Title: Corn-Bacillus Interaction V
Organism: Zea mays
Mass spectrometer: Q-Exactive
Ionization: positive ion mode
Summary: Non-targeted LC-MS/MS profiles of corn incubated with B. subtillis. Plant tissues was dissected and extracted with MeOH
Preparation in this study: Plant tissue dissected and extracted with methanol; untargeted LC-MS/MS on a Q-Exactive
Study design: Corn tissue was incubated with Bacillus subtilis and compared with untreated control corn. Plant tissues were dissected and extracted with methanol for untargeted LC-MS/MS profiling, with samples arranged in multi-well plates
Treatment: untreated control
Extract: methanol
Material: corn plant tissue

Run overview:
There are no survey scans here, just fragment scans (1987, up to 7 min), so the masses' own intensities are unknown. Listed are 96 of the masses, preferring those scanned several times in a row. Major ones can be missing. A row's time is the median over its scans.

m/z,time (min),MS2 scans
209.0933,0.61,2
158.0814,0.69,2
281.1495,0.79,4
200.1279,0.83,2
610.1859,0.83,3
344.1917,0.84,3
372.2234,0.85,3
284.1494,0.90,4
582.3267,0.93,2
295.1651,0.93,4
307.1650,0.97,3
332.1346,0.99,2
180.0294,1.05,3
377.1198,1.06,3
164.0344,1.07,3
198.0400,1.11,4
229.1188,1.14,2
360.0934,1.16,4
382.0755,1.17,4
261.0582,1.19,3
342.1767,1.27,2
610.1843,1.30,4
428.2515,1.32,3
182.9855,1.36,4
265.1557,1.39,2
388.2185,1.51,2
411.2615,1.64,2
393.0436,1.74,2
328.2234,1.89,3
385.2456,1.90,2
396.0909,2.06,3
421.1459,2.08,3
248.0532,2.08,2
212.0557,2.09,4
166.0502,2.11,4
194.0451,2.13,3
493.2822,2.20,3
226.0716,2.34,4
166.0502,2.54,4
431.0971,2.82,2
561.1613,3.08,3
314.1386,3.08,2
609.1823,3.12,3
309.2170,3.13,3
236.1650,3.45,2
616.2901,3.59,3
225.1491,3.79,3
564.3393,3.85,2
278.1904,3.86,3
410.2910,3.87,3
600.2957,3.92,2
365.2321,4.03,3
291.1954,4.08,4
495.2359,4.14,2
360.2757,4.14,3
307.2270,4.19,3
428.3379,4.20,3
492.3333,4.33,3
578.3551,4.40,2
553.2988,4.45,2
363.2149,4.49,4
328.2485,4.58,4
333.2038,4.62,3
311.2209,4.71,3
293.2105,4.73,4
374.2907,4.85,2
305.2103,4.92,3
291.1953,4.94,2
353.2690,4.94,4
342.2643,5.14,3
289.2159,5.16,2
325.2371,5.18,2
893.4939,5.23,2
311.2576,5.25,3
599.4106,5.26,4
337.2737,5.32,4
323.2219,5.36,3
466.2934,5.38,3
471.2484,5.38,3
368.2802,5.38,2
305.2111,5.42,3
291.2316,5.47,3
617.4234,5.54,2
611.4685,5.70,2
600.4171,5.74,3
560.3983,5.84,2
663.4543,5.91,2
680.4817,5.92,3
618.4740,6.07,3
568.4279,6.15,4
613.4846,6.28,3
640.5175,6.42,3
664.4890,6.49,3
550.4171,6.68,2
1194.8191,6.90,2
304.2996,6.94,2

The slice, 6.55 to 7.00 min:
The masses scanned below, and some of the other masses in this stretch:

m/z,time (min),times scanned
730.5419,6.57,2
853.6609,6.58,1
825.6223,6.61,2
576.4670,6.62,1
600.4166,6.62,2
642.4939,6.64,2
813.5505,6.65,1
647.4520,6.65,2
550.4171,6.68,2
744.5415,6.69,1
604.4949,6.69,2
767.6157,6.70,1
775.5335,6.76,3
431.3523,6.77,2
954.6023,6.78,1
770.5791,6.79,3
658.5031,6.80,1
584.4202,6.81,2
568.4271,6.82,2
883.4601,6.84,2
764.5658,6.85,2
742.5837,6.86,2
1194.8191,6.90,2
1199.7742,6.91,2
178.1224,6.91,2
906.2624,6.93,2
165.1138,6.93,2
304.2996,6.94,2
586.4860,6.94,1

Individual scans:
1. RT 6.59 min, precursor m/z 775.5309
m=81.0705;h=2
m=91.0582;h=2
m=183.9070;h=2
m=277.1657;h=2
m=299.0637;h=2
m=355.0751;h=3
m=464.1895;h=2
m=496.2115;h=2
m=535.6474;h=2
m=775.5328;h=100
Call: Best ion formula, uncertain: C43H76NaO10+. This scan alone may not settle the call.

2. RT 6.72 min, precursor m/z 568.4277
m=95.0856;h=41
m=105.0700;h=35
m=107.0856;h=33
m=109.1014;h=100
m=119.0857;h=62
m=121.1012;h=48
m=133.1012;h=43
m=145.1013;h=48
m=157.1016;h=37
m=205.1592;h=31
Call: By mass alone: 157.1016 C12H13+, 145.1013 C11H13+, 133.1012 C10H13+, 119.0857 C9H11+, 109.1014 C8H13+, 107.0856 C8H11+, 105.0700 C8H9+, 95.0856 C7H11+.

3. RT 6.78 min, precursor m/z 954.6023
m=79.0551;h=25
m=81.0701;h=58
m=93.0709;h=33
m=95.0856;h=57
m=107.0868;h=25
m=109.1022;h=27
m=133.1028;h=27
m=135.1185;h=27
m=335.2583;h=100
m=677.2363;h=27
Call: Best ion formula, uncertain: C49H90NNaO13P+. This ion alone may not settle the call.
Assigned peaks: 335.2583 C21H35O3+; 109.1022 C8H13+; 95.0856 C7H11+; 93.0709 C7H9+; 81.0701 C6H9+; 79.0551 C6H7+

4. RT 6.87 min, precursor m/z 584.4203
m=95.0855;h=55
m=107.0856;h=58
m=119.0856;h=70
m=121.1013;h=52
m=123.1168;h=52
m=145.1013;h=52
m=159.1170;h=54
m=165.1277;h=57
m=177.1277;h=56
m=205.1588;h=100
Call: By mass alone: 159.1170 C12H15+, 145.1013 C11H13+, 123.1168 C9H15+, 119.0856 C9H11+, 107.0856 C8H11+, 95.0855 C7H11+. Candidate ion formulas, none certain: C29H64NO6P2+ 0.13.

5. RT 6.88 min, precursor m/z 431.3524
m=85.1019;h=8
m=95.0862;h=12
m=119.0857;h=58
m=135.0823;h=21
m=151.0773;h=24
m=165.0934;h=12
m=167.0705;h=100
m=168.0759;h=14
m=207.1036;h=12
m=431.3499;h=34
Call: Likely formula C28H46O3 ([M+H]+, ion C28H47O3+). This scan alone may not settle the call.
Ranked candidates for C28H46O3 [M+H]+: 0.23 CC(=CCC1=C(O)C(C)=C(C)C(=O)C1=O)CCCC(C)CCCC(C)CCCC(C)C; 0.17 CC1=C(C)C2=C(CCC(C)(CCCC(C)CCCC(C)CCCC(C)C)O2)C(=O)C1=O; 0.03 2-hexadecyl-2,7,8-trimethyl-3,4-dihydrochromene-5,6-dione, CCCCCCCCCCCCCCCCC1(C)CCC2=C(O1)C(C)=C(C)C(=O)C2=O; 0.57 not listed
Assigned peaks: 431.3499 precursor; 167.0705 C9H11O3+; 119.0857 C9H11+; 95.0862 C7H11+; 85.1019 C6H13+

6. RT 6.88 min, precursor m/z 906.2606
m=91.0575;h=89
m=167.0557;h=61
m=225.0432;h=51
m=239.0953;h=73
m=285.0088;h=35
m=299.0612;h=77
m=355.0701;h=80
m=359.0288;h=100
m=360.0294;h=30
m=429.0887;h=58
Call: Reads as siloxane background ion.

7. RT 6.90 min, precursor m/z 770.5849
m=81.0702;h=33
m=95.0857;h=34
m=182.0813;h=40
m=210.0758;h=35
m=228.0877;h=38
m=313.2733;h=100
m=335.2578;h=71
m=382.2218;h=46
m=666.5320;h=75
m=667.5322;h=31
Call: By mass alone: 95.0857 C7H11+, 81.0702 C6H9+.

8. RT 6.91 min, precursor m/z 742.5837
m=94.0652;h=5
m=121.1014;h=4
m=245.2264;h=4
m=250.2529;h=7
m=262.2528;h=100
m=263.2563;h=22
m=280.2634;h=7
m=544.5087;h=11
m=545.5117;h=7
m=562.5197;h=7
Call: [M+H]+ of HexCer 36:2;O3, C42H79NO9.
Assigned peaks: 562.5197 C36H68NO3+ (loss of C6H12O6); 544.5087 C36H66NO2+ (loss of C6H14O7); 280.2634 C18H34NO+; 262.2528 C18H32N+; 250.2529 C17H32N+; 245.2264 C18H29+; 94.0652 C6H8N+

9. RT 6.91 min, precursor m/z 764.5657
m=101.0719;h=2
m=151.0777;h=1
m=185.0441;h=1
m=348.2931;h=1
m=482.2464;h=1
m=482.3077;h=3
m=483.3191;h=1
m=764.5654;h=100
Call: Elutes with scan 8, and together they fit one molecule, C42H79NO9, as [M+H]+ there and [M+Na]+ here. Probably HexCer 36:2;O3, C42H79NO9, as [M+Na]+. This scan alone may not settle the call.
Assigned peaks: 764.5654 precursor; 482.3077 C24H45NNaO7+; 482.2464 C23H39NaO9+•; 185.0441 C8H9O5+

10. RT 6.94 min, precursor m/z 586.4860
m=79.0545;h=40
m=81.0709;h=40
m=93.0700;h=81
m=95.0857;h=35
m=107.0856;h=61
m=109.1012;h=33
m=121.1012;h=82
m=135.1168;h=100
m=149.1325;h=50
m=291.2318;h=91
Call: Best ion formula, uncertain: C37H64NO4+.
Assigned peaks: 291.2318 C19H31O2+; 149.1325 C11H17+; 135.1168 C10H15+; 109.1012 C8H13+; 107.0856 C8H11+; 95.0857 C7H11+; 93.0700 C7H9+; 81.0709 C6H9+; 79.0545 C6H7+

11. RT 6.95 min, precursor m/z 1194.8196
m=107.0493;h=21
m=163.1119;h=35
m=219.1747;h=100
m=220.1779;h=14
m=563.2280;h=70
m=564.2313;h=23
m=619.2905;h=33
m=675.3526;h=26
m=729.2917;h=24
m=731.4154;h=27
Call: [M+NH4]+ of C73H108O12, probably Antioxidant 1010, CC(C)(C)c1cc(CCC(=O)OCC(COC(=O)CCc2cc(C(C)(C)C)c(O)c(C(C)(C)C)c2)(COC(=O)CCc2cc(C(C)(C)C)c(O)c(C(C)(C)C)c2)COC(=O)CCc2cc(C(C)(C)C)c(O)c(C(C)(C)C)c2)cc(C(C)(C)C)c1O.
Ranked candidates for C73H108O12 [M+NH4]+: 0.83 Antioxidant 1010, CC(C)(C)c1cc(CCC(=O)OCC(COC(=O)CCc2cc(C(C)(C)C)c(O)c(C(C)(C)C)c2)(COC(=O)CCc2cc(C(C)(C)C)c(O)c(C(C)(C)C)c2)COC(=O)CCc2cc(C(C)(C)C)c(O)c(C(C)(C)C)c2)cc(C(C)(C)C)c1O; 0.17 not listed
Assigned peaks: 731.4154 C44H59O9+; 729.2917 C41H45O12+; 675.3526 C40H51O9+; 219.1747 C15H23O+ (piece *Cc1cc(C(C)(C)C)c(O)c(C(C)(C)C)c1); 163.1119 C11H15O+; 107.0493 C7H7O+ hydroxybenzyl

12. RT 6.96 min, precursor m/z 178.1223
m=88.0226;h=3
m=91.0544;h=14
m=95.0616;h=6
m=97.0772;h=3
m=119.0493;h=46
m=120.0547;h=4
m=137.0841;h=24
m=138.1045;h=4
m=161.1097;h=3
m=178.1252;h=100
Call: Mass differences fit C3H9N to 119.0493. Candidate ion formulas, none certain: C11H16NO+ 0.54. If right, neutral C11H15NO, [M+H]+. Under C11H16NO+: assigned product ions: 119.0493 C8H7O+, 91.0544 C7H7+.

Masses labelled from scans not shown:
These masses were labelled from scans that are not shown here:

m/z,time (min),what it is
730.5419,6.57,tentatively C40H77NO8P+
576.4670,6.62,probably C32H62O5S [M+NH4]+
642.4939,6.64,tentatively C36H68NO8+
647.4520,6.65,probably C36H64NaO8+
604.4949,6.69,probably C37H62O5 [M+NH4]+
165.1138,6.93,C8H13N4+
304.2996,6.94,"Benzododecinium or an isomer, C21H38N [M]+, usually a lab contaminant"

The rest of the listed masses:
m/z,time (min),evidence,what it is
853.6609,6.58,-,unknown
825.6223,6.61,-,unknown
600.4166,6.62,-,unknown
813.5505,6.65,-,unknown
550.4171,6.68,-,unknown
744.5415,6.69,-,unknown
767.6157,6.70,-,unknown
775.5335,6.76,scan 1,tentatively C43H76NaO10+
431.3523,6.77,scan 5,probably C28H46O3 [M+H]+
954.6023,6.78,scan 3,tentatively C49H90NNaO13P+
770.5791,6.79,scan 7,unknown
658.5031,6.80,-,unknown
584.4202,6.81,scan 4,unknown
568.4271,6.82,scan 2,unknown
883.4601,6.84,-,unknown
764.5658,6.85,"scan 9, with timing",probably [M+Na]+ of the molecule that gives 742.5837 (HexCer 36:2;O3)
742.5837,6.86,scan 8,"HexCer 36:2;O3, C42H79NO9 [M+H]+"
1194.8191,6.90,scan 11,"likely Antioxidant 1010, C73H108O12 [M+NH4]+, usually a lab contaminant"
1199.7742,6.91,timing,"probably [M+Na]+ of the molecule that gives 1194.8191 (likely Antioxidant 1010), usually a lab contaminant"
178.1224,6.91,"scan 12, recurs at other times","unknown (perhaps background, or a peak's tail)"
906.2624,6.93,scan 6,probably a siloxane background ion
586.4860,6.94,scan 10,tentatively C37H64NO4+

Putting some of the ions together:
- At 6.86 min, 2 masses probably come from one molecule, HexCer 36:2;O3 (C42H79NO9): 742.5837 [M+H]+ and 764.5658 [M+Na]+.
- At 6.90 min, 2 masses probably come from one molecule, likely Antioxidant 1010 (C73H108O12), usually a lab contaminant: 1194.8191 [M+NH4]+ and 1199.7742 [M+Na]+.